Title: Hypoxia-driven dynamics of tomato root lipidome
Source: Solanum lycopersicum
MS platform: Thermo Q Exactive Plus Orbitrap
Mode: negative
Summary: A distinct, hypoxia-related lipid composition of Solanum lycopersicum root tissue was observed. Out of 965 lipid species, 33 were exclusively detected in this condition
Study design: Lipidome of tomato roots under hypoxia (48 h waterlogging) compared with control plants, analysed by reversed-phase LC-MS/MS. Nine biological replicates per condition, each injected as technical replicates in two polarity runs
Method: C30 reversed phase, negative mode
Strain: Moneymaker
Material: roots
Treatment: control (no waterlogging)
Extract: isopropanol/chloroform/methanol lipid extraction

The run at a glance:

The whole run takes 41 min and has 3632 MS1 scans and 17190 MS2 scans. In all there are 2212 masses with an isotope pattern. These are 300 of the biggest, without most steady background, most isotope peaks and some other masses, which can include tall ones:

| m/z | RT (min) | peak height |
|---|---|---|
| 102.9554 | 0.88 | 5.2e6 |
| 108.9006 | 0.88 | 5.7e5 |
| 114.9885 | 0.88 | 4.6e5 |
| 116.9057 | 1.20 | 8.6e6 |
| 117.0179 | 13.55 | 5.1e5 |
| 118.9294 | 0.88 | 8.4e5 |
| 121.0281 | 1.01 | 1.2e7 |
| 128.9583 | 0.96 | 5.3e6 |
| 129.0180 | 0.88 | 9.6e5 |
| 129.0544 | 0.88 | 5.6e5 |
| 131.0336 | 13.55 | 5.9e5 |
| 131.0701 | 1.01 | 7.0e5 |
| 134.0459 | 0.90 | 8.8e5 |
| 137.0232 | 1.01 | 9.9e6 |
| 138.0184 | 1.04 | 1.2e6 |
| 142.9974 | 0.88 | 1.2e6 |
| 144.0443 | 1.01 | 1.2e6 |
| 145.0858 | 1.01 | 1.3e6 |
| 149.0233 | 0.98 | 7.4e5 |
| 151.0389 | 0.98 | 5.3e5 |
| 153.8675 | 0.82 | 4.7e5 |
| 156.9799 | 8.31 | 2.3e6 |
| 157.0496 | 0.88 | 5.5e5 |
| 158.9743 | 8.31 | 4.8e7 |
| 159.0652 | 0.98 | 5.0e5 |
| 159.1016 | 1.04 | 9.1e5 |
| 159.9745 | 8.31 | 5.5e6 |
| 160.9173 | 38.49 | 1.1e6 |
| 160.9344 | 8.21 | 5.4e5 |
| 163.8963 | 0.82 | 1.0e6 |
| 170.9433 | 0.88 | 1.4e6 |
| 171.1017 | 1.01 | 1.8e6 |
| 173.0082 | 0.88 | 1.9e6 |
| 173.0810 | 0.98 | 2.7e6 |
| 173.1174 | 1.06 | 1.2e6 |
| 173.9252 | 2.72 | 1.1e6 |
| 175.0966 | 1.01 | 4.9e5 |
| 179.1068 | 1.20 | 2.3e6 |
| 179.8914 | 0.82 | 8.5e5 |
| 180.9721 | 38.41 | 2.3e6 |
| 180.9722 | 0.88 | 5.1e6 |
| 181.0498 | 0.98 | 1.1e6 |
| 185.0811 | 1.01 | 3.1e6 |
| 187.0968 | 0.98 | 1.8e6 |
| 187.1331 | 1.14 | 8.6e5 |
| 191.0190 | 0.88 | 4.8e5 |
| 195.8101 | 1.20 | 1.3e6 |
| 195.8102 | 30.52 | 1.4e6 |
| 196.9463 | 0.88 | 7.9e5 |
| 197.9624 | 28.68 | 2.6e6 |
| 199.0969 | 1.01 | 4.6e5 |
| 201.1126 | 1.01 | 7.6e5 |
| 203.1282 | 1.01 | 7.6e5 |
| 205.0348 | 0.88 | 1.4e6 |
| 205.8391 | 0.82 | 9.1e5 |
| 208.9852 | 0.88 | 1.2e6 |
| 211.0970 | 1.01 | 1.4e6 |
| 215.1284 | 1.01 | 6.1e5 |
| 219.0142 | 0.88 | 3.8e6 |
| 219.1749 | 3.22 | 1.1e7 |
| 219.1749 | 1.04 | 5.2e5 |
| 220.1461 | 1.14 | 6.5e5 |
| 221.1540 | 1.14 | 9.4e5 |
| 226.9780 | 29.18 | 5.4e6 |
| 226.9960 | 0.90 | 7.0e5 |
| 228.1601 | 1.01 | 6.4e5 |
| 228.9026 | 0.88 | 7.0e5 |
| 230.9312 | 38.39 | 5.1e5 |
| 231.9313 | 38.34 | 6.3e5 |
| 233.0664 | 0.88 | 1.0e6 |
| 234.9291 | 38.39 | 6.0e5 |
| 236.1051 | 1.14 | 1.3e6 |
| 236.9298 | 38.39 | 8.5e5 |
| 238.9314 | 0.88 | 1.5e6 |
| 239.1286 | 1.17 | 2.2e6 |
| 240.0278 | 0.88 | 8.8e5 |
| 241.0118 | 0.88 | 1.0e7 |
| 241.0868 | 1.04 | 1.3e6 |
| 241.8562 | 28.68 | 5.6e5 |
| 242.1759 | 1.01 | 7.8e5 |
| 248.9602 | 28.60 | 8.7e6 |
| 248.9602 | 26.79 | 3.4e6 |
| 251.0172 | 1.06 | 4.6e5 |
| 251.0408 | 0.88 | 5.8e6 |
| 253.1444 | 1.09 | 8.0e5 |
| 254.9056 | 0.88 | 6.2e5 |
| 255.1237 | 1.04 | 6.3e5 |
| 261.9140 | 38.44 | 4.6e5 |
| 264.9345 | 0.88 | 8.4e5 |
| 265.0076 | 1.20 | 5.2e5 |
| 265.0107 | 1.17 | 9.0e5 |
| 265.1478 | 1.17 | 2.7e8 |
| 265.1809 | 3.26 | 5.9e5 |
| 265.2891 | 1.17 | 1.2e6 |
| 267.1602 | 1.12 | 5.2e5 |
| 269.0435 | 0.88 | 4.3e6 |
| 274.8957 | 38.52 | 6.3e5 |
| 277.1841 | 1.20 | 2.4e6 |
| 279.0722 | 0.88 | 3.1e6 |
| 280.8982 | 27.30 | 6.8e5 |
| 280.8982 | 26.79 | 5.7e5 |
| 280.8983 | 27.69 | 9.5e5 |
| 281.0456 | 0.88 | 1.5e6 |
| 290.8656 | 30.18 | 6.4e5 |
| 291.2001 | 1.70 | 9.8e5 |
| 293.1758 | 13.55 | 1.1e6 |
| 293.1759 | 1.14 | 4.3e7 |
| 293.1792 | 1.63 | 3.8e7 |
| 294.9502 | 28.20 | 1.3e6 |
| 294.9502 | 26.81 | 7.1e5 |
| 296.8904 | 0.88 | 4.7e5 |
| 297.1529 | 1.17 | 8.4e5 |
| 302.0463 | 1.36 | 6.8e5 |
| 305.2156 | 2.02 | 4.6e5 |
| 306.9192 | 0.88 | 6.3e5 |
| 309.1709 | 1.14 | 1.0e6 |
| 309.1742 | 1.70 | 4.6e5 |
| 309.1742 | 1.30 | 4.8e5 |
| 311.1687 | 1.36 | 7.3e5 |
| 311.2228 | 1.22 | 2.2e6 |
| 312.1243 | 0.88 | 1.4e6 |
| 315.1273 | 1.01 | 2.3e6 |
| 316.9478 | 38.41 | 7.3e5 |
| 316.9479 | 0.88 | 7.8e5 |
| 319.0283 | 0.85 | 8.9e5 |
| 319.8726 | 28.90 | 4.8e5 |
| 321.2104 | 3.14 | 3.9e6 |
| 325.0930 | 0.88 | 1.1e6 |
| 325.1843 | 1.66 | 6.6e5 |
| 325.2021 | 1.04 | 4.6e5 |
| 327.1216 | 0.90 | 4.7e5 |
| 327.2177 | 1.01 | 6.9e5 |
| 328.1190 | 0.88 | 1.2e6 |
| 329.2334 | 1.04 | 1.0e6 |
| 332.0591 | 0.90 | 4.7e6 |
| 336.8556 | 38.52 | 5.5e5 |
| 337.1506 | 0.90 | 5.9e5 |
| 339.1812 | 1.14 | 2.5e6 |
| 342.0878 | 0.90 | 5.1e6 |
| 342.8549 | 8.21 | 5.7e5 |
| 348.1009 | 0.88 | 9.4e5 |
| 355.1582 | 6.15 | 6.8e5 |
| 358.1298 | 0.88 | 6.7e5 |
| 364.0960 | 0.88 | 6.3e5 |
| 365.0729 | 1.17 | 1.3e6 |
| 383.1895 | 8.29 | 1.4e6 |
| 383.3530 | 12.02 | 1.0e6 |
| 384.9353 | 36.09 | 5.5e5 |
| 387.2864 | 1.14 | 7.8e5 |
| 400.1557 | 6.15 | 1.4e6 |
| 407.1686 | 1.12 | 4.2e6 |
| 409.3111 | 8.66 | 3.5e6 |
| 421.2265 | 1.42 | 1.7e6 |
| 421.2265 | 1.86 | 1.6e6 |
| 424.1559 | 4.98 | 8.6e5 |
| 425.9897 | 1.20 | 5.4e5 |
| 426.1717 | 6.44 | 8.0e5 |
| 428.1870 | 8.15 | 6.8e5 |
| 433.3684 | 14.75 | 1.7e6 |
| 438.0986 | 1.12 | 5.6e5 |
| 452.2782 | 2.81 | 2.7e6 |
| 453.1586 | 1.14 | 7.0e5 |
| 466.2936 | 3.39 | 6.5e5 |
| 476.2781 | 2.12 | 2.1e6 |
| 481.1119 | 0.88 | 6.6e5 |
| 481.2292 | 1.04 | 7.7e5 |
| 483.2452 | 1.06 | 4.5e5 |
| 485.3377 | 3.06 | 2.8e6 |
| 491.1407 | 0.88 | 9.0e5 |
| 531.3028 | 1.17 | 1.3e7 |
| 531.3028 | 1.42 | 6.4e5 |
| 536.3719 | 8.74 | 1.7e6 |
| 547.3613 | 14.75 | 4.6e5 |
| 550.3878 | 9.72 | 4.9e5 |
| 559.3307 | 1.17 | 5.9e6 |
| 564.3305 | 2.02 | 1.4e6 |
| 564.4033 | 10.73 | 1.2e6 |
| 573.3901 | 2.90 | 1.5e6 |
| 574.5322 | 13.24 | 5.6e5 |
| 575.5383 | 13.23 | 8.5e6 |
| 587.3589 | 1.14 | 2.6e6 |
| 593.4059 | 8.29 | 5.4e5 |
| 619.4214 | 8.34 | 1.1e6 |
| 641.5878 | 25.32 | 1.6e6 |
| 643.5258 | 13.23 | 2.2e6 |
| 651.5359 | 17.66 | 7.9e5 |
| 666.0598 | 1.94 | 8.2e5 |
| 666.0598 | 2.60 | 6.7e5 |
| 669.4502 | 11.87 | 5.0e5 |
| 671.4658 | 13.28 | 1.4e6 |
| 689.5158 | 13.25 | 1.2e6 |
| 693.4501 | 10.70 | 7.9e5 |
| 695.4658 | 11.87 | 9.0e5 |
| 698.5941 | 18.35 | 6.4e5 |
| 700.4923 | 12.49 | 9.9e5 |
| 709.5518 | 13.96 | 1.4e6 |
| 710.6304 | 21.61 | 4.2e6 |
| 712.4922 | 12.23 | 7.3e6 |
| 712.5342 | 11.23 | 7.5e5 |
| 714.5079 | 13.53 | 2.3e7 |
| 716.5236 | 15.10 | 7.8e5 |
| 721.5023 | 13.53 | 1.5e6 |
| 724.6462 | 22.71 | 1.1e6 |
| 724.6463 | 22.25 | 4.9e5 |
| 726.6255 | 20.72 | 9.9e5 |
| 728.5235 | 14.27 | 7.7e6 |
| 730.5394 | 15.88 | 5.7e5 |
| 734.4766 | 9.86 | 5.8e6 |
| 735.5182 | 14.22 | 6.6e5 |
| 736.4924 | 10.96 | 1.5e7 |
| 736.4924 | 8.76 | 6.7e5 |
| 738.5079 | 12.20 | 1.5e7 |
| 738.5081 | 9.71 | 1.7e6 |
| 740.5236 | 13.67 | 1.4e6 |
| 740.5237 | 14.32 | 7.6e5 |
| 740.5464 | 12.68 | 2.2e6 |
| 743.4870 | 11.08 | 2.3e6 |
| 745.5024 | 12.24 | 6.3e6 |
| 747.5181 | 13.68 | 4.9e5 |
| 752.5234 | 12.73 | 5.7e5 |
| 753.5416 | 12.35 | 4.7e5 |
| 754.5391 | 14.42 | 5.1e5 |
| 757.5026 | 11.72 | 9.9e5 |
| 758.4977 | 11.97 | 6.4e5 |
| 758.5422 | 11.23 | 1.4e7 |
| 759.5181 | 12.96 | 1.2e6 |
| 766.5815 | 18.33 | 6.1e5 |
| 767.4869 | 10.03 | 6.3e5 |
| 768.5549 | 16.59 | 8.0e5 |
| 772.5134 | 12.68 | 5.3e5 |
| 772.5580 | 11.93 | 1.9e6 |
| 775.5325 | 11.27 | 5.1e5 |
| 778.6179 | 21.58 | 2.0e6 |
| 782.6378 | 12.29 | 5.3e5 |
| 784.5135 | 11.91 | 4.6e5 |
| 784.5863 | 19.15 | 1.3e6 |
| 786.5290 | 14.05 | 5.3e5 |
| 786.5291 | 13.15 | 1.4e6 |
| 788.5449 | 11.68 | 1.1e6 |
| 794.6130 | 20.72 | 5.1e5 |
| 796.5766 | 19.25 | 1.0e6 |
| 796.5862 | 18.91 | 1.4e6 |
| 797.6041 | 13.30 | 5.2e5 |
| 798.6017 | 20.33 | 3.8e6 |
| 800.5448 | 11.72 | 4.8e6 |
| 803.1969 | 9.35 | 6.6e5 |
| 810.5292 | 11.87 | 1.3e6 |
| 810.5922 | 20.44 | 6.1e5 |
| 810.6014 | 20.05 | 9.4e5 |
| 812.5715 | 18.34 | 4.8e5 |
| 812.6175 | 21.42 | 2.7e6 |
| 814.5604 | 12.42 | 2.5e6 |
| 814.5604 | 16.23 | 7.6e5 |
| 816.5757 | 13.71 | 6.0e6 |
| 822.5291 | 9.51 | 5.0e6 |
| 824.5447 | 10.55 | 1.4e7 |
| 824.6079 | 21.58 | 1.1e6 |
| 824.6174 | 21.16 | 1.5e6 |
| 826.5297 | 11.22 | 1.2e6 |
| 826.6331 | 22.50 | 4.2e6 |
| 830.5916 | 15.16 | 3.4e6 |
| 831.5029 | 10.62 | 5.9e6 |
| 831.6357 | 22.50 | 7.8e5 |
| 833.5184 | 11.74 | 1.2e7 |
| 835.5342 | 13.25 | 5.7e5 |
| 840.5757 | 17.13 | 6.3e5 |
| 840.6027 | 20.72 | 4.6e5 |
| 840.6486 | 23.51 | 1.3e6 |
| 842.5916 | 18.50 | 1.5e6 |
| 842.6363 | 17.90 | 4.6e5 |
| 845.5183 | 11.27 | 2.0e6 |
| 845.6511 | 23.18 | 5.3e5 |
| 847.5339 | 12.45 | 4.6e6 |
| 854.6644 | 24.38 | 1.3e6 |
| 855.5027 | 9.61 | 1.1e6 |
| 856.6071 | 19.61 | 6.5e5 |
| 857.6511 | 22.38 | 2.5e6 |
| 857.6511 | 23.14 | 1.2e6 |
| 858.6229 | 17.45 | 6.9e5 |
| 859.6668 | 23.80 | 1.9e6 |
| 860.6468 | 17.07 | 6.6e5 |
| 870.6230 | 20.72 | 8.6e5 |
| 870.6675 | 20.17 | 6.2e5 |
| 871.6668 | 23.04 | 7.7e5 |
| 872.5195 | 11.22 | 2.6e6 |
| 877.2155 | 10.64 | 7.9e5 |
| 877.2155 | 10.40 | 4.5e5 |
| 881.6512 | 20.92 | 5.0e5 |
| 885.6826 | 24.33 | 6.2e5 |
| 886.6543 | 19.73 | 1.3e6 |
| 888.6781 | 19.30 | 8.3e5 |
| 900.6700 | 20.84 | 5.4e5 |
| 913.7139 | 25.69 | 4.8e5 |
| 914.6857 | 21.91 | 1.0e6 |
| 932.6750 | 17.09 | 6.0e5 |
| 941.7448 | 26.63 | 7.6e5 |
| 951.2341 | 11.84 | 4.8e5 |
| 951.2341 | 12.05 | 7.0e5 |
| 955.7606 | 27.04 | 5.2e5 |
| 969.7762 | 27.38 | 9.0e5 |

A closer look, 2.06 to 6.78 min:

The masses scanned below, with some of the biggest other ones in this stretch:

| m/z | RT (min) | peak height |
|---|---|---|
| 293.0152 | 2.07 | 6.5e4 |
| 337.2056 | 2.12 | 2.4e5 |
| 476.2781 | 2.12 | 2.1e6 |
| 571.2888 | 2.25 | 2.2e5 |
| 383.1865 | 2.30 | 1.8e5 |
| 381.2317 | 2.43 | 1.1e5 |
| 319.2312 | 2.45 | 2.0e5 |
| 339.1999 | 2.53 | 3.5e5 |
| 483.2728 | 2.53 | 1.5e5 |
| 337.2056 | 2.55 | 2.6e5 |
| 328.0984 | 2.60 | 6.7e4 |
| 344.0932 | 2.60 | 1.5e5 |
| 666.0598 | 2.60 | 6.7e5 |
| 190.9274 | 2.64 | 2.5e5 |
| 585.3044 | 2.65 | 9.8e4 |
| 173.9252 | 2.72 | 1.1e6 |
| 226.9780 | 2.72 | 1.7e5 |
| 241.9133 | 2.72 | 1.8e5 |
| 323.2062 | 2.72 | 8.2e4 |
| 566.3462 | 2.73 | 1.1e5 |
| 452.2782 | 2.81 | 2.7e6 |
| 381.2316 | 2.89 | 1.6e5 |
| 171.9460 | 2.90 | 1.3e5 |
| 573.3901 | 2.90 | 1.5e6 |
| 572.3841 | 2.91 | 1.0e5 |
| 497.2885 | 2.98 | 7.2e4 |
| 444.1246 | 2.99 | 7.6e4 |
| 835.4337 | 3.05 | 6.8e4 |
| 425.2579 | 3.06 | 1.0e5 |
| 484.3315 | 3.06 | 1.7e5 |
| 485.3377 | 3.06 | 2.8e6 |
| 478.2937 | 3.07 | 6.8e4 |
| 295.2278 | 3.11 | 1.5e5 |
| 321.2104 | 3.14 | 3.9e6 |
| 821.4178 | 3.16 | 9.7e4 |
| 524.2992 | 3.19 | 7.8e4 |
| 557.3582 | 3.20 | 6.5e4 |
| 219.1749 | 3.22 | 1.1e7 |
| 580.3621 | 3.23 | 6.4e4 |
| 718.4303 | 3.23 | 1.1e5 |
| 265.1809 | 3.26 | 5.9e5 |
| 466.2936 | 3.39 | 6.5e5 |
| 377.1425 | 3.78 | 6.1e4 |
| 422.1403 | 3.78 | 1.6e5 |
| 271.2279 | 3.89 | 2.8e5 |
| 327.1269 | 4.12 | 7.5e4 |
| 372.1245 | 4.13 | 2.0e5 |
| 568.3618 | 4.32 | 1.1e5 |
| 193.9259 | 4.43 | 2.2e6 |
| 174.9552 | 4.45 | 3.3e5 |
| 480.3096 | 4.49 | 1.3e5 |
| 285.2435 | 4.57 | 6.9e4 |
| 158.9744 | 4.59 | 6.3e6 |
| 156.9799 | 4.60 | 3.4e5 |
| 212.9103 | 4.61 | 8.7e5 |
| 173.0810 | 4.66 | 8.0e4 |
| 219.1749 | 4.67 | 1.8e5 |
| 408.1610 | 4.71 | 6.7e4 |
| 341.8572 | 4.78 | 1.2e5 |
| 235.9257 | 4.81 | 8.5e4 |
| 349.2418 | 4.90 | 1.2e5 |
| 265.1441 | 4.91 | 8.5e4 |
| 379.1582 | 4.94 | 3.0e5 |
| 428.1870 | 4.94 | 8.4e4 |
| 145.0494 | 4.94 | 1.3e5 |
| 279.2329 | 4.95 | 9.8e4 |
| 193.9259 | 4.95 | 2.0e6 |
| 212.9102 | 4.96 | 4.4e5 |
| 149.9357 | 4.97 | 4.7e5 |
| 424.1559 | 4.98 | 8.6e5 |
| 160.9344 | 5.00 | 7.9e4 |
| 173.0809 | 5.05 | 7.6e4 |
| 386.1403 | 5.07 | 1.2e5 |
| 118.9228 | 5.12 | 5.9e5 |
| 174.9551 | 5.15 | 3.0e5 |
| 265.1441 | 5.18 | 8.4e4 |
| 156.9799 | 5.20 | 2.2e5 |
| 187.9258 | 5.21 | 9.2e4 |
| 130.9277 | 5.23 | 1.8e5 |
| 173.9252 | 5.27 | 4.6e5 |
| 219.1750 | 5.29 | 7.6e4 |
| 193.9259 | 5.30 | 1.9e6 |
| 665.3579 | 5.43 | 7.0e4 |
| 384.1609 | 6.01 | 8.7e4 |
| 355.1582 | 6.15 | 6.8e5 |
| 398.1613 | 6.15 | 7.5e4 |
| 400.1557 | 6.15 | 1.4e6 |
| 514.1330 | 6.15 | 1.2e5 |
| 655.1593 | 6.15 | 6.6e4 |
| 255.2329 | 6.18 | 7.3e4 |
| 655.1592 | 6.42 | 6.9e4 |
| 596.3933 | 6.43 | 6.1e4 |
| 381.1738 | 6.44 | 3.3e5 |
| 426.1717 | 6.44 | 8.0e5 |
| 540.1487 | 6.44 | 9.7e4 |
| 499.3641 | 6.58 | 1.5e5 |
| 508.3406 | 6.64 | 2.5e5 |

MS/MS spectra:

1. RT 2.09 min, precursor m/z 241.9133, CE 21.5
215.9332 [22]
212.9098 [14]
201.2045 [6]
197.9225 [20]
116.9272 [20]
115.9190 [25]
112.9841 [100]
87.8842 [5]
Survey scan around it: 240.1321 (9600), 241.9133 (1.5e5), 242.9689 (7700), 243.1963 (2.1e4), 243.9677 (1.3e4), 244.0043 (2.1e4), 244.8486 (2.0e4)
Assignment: Likely inorganic or metal-containing ion.

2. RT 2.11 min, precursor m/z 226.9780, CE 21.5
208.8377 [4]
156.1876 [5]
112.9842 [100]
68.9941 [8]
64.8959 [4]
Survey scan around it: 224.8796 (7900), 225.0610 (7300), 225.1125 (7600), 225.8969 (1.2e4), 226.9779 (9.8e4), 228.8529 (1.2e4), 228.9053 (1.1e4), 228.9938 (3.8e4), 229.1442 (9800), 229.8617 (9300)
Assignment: Likely inorganic or metal-containing ion.

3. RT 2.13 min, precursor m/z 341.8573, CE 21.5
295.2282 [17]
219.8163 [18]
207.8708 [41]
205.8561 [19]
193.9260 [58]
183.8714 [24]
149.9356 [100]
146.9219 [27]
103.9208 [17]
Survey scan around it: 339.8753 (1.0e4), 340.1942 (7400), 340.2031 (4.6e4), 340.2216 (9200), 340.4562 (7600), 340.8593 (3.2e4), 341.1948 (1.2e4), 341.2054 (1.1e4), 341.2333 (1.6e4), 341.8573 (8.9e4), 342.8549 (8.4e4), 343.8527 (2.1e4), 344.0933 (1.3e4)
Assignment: Likely inorganic or metal-containing ion.

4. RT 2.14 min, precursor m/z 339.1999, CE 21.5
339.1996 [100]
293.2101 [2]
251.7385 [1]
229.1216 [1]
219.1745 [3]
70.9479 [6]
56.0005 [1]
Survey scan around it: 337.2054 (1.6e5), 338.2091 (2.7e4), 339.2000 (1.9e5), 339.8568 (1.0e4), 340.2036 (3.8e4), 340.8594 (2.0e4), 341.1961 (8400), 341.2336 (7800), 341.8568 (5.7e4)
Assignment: The ion is C19H31O3S-. A better scan would help confirm this.

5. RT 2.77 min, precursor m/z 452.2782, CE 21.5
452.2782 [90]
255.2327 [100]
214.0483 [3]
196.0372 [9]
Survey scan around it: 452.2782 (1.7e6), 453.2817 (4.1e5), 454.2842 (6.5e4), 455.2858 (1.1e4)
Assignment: Fragments are those of a lysophosphatidylethanolamine. Mass fits LPE 16:0, C21H44NO7P, as [M-H]-. Branching and the place of the chain on the backbone are not determined.
Peak assignments: 452.2782 C21H43NO7P- precursor; 255.2327 C16H31O2-; 196.0372 C5H11NO5P-

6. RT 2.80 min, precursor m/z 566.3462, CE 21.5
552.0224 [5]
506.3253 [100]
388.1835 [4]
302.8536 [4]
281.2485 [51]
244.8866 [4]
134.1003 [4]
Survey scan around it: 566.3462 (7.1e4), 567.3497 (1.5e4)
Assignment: Level 3: LPC 18:1 | C26H52NO7P | [M+HCOO]-. The chain is known only by its carbons and double bonds.
Peak assignments: 506.3253 C25H49NO7P- loss of C2H4O2; 281.2485 C18H33O2-

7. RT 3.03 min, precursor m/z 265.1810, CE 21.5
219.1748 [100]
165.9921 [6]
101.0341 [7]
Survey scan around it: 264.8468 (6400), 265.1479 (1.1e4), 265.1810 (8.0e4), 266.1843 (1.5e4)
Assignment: The ion is C16H25O3-.
Peak assignments: 219.1748 C15H23O- loss of CH2O2

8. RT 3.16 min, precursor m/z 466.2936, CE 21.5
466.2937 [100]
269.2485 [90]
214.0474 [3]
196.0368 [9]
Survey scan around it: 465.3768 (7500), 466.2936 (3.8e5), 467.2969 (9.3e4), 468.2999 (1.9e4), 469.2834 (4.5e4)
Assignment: Level 3: LPE 17:0 | C22H46NO7P | [M-H]-.
Peak assignments: 466.2937 C22H45NO7P- precursor; 269.2485 C17H33O2-

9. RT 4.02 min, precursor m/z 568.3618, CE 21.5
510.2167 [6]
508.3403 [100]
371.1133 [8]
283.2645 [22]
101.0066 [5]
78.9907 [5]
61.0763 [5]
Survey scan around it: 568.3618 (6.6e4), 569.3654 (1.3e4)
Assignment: [M+HCOO]- of LPC 18:0, C26H54NO7P (rule-based lipid annotation).
Peak assignments: 508.3403 C25H51NO7P- loss of C2H4O2; 283.2645 C18H35O2-

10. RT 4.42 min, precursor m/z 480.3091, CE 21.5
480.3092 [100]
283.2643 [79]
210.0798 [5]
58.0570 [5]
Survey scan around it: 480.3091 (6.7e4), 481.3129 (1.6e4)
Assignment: Tentatively the lipid LPE 18:0 (C23H48NO7P, [M-H]-).
Peak assignments: 480.3092 C23H47NO7P- precursor; 283.2643 C18H35O2-

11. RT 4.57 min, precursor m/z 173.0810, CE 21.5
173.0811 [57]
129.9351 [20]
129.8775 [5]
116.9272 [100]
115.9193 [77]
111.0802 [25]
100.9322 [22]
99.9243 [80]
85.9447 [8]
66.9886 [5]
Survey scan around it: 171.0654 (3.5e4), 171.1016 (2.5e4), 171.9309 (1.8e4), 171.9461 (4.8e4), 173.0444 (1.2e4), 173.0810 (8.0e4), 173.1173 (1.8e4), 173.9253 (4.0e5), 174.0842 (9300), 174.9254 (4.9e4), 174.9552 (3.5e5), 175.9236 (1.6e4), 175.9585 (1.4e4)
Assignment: Likely inorganic or metal-containing ion.

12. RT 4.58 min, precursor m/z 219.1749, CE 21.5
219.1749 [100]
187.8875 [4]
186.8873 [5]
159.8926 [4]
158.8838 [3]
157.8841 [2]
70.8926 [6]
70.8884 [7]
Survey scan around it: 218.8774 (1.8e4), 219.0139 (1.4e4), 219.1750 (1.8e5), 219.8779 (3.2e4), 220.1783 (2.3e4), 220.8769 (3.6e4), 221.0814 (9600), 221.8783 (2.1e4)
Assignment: Likely inorganic or metal-containing ion. A better scan would help confirm this.

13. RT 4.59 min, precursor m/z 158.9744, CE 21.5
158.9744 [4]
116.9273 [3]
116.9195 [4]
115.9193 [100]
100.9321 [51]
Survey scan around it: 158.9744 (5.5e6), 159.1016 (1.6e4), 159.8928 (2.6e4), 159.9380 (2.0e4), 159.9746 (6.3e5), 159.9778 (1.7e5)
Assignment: Likely inorganic or metal-containing ion.

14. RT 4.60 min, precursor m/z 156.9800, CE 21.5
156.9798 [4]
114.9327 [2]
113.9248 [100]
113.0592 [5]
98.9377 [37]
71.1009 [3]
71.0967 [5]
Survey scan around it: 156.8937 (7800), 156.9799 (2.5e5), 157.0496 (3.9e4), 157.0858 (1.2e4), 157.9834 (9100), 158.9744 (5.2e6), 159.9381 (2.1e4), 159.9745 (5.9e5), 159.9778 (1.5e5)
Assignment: Likely inorganic or metal-containing ion.

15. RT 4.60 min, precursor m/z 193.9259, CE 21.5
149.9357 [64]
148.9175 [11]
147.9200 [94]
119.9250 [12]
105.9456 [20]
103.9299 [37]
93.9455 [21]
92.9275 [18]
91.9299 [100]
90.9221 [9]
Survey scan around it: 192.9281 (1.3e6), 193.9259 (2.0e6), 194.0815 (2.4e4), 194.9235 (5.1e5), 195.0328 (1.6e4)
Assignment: Likely inorganic or metal-containing ion.

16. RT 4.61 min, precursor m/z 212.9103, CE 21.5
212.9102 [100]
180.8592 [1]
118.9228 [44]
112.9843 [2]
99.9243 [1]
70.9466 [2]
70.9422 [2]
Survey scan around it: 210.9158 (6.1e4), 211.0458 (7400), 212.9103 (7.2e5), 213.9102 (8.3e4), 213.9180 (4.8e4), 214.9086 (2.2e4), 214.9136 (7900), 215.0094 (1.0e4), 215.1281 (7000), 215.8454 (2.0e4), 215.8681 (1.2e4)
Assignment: Likely inorganic or metal-containing ion.

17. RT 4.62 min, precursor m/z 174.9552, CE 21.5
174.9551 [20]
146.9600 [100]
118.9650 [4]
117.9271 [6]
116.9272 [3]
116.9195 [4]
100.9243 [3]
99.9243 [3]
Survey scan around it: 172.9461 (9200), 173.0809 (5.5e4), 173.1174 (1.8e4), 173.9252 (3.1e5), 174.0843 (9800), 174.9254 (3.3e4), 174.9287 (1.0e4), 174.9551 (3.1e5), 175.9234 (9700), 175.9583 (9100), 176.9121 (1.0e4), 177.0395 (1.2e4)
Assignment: Likely inorganic or metal-containing ion.

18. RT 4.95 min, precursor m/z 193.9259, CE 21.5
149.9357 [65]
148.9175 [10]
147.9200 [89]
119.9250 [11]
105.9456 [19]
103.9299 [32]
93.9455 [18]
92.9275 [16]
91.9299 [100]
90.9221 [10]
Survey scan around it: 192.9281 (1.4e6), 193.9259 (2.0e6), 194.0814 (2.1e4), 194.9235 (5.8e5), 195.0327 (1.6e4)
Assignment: Likely inorganic or metal-containing ion.

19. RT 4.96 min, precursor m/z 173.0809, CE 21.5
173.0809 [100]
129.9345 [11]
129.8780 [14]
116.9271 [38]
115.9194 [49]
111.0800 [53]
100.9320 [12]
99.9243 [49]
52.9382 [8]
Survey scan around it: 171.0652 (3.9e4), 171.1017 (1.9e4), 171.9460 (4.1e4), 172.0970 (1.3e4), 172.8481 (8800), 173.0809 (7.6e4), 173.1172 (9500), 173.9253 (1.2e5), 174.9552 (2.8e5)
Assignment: Likely inorganic or metal-containing ion.

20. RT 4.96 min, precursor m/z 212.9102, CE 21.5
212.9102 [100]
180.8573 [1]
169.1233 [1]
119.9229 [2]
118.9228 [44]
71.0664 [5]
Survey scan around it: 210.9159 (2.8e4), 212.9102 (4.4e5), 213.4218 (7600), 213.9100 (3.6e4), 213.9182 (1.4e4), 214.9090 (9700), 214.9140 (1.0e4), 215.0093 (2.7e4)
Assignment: Likely inorganic or metal-containing ion.

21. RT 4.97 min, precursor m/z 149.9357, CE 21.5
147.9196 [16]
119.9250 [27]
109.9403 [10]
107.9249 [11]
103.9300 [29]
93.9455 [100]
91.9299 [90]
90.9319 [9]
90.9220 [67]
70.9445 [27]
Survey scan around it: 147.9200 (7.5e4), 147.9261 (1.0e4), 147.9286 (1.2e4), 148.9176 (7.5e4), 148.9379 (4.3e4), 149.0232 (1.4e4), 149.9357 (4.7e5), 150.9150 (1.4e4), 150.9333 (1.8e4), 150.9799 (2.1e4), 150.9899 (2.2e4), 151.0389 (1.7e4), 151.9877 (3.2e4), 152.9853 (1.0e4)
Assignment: Likely inorganic or metal-containing ion.

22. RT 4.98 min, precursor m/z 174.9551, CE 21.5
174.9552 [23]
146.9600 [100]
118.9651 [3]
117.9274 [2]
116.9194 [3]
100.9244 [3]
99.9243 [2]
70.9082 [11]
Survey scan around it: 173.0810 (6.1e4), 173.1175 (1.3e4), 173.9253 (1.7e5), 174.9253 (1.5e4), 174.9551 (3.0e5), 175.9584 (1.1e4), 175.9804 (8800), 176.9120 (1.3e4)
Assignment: Tentative composition C4ClN2O4-.
Candidates for C4HClN2O4 [M-H]-, with the chance of each: 11% O=C1NC(=O)C(=O)N(Cl)C1=O (in silico); 9% 1-chloro-1,3-diazinane-2,4,5,6-tetrone, O=C1NC(=O)N(Cl)C(=O)C1=O; 80% not listed
Peak assignments: 174.9552 C4ClN2O4- precursor; 146.9600 C3ClN2O3- loss of CO

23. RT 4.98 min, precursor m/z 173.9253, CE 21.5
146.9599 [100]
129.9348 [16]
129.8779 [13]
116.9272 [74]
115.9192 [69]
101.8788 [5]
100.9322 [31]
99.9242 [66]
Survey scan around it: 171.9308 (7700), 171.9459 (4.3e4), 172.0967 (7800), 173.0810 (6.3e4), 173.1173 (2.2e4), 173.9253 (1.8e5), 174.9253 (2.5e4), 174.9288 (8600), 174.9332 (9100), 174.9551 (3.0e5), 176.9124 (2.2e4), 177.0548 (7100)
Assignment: Likely inorganic or metal-containing ion.

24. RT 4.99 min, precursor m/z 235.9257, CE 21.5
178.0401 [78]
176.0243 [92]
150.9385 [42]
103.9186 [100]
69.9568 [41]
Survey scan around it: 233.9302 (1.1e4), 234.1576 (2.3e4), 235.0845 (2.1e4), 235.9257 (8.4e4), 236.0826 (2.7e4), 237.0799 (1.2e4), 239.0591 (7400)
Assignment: Likely inorganic or metal-containing ion. A better scan would help confirm this.

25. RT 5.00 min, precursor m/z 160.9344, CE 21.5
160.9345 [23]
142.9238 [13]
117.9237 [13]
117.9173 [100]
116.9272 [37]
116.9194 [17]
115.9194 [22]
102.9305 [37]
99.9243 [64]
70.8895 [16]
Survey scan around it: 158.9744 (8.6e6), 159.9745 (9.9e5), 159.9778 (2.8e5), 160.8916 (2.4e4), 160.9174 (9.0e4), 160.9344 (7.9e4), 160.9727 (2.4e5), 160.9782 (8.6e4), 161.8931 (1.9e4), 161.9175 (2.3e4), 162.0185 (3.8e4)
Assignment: Likely inorganic or metal-containing ion. The spectrum may be mixed.

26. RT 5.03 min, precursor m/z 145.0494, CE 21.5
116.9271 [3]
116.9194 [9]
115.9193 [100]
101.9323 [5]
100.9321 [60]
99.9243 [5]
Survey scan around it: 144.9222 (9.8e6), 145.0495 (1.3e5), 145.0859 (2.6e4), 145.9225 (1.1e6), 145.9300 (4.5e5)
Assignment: Likely inorganic or metal-containing ion. The spectrum may be mixed.

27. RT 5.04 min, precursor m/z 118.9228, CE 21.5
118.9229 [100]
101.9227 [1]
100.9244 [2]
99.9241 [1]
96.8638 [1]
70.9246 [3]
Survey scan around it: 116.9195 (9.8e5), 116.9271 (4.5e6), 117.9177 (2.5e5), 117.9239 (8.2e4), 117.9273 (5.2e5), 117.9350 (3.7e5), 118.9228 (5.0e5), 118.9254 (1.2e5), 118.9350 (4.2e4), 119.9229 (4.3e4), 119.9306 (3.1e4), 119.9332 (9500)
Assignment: Likely inorganic or metal-containing ion.

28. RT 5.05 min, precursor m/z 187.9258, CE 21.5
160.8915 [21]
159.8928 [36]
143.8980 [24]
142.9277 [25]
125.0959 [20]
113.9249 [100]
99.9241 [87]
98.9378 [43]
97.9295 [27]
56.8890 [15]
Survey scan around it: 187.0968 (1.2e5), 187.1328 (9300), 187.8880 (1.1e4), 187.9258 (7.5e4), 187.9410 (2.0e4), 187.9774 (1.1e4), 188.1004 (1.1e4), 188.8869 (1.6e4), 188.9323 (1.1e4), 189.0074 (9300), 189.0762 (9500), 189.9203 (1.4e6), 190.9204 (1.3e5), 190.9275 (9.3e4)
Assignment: Likely inorganic or metal-containing ion.

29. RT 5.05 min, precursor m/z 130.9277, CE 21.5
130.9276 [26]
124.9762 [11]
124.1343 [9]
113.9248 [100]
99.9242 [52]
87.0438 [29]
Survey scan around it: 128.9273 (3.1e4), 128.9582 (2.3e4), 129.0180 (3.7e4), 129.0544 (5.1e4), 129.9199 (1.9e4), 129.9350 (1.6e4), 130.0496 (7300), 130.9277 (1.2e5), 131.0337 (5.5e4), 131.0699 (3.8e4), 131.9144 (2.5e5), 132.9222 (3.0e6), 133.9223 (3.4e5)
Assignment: Likely inorganic or metal-containing ion.

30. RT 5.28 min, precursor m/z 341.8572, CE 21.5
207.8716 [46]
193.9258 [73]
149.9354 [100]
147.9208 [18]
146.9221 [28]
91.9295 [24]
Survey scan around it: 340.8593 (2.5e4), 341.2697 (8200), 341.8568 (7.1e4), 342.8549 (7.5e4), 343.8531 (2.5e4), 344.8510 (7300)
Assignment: Likely inorganic or metal-containing ion.

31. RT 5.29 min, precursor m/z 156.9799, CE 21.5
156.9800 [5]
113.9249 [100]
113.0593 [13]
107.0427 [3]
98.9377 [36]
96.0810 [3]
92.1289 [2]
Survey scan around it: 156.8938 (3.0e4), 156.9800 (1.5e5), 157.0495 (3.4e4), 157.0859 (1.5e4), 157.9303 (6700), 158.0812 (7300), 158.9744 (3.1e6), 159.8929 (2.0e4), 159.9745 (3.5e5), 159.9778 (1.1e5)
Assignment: Likely inorganic or metal-containing ion.

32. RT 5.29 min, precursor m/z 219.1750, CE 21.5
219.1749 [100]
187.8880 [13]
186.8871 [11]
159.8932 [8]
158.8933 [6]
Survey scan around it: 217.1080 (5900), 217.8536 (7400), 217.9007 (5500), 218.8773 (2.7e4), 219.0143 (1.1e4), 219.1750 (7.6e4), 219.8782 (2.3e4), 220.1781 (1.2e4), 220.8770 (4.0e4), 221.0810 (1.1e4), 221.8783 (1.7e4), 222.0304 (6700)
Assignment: Likely inorganic or metal-containing ion.

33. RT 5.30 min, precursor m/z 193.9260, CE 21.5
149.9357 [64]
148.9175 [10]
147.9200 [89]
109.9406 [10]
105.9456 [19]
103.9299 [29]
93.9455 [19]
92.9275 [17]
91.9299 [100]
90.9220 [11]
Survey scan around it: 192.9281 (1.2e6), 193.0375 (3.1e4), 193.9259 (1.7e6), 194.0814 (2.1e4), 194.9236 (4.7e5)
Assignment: Likely inorganic or metal-containing ion.

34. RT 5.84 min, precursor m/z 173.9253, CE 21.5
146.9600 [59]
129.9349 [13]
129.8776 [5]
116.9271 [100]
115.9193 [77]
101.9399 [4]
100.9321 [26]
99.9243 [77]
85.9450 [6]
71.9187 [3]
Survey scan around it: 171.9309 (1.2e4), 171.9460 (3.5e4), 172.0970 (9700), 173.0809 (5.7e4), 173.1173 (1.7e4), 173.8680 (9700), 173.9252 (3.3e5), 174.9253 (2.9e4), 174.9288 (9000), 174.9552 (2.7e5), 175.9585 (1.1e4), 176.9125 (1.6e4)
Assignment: Likely inorganic or metal-containing ion.

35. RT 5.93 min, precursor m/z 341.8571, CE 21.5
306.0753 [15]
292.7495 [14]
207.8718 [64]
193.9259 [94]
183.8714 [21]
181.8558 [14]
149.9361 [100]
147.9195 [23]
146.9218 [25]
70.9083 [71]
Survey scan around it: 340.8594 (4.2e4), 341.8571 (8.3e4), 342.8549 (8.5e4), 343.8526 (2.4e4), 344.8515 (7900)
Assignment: Likely inorganic or metal-containing ion.

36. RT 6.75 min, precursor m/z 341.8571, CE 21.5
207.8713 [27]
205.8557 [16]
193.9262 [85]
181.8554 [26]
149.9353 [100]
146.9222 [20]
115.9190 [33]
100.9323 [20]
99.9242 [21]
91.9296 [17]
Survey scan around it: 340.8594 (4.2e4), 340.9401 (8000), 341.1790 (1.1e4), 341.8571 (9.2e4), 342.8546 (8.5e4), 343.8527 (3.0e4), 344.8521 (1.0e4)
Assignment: Likely inorganic or metal-containing ion.

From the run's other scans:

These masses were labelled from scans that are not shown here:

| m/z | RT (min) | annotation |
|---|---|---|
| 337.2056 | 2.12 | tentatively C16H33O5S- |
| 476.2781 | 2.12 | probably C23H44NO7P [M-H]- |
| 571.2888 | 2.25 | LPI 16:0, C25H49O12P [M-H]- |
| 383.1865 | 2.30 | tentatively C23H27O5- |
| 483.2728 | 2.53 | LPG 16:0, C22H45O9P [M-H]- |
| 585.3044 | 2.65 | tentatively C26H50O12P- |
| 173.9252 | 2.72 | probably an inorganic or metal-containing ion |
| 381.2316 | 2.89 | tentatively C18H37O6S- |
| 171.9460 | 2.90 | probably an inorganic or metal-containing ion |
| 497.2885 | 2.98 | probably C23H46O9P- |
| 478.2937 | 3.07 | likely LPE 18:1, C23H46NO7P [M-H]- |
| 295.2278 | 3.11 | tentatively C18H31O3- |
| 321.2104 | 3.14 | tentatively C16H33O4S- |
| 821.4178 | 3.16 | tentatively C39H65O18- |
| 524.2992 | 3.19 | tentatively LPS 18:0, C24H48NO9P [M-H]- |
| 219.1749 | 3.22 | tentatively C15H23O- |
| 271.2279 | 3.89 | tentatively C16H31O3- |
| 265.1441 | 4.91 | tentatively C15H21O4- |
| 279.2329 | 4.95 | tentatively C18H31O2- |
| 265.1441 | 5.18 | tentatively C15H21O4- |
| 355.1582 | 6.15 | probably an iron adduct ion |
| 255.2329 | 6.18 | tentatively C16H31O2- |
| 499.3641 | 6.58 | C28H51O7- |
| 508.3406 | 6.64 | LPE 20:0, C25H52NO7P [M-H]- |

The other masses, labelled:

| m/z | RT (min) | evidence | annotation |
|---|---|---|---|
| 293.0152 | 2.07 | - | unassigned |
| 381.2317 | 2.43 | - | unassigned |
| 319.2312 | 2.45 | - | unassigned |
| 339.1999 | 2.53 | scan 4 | probably C19H31O3S- |
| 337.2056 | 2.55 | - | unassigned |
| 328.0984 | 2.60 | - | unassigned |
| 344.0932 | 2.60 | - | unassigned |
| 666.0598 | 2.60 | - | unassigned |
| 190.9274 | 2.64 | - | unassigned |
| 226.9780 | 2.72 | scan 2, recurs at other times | probably an inorganic or metal-containing ion (perhaps background, or a peak's tail) |
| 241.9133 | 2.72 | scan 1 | probably an inorganic or metal-containing ion |
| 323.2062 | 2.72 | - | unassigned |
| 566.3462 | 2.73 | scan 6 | LPC 18:1, C26H52NO7P [M+HCOO]- |
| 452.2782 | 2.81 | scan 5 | LPE 16:0, C21H44NO7P [M-H]- |
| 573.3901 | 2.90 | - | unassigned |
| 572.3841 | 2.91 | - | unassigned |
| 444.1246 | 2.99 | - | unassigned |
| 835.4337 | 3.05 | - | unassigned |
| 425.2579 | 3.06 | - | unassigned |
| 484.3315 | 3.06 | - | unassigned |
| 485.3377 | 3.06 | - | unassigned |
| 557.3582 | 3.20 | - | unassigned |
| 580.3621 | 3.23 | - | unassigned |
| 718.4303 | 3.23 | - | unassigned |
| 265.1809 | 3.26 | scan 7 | C16H25O3- |
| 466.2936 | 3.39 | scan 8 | LPE 17:0, C22H46NO7P [M-H]- |
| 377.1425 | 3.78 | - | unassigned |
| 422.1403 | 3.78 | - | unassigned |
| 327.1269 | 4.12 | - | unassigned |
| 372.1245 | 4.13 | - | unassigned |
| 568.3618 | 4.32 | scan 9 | LPC 18:0, C26H54NO7P [M+HCOO]- |
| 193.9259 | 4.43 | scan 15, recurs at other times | probably an inorganic or metal-containing ion (perhaps background, or a peak's tail) |
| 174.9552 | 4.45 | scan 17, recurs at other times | probably an inorganic or metal-containing ion (perhaps background, or a peak's tail) |
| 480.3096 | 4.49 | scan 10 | tentatively LPE 18:0, C23H48NO7P [M-H]- |
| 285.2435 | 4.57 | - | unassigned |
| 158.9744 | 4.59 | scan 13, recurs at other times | probably an inorganic or metal-containing ion (perhaps background, or a peak's tail) |
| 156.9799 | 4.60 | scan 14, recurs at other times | probably an inorganic or metal-containing ion (perhaps background, or a peak's tail) |
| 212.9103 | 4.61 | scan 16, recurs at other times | probably an inorganic or metal-containing ion (perhaps background, or a peak's tail) |
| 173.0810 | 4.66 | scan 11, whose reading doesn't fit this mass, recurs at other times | unassigned (perhaps background, or a peak's tail) |
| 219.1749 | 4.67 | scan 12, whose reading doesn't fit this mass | unassigned |
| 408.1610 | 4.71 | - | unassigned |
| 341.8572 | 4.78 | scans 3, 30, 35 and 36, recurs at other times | probably an inorganic or metal-containing ion (perhaps background, or a peak's tail) |
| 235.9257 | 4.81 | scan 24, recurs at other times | probably an inorganic or metal-containing ion (perhaps background, or a peak's tail) |
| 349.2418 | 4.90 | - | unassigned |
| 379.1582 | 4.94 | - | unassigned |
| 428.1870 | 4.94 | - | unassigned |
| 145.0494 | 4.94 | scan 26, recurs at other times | probably an inorganic or metal-containing ion (perhaps background, or a peak's tail) |
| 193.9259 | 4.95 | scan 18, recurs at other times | probably an inorganic or metal-containing ion (perhaps background, or a peak's tail) |
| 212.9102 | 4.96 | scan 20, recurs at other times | probably an inorganic or metal-containing ion (perhaps background, or a peak's tail) |
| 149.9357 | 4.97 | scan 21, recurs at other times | probably an inorganic or metal-containing ion (perhaps background, or a peak's tail) |
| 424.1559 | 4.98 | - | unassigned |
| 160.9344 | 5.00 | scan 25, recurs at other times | probably an inorganic or metal-containing ion (perhaps background, or a peak's tail) |
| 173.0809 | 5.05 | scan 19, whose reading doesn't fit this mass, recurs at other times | unassigned (perhaps background, or a peak's tail) |
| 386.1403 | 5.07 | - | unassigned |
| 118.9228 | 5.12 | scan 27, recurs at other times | probably an inorganic or metal-containing ion (perhaps background, or a peak's tail) |
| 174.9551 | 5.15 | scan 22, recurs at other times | tentatively C4ClN2O4- (perhaps background, or a peak's tail) |
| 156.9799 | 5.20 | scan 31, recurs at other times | probably an inorganic or metal-containing ion (perhaps background, or a peak's tail) |
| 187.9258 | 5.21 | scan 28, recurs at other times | probably an inorganic or metal-containing ion (perhaps background, or a peak's tail) |
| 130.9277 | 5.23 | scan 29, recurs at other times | probably an inorganic or metal-containing ion (perhaps background, or a peak's tail) |
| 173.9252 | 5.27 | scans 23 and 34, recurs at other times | probably an inorganic or metal-containing ion (perhaps background, or a peak's tail) |
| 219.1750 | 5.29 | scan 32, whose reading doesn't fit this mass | unassigned |
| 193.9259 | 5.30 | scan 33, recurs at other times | probably an inorganic or metal-containing ion (perhaps background, or a peak's tail) |
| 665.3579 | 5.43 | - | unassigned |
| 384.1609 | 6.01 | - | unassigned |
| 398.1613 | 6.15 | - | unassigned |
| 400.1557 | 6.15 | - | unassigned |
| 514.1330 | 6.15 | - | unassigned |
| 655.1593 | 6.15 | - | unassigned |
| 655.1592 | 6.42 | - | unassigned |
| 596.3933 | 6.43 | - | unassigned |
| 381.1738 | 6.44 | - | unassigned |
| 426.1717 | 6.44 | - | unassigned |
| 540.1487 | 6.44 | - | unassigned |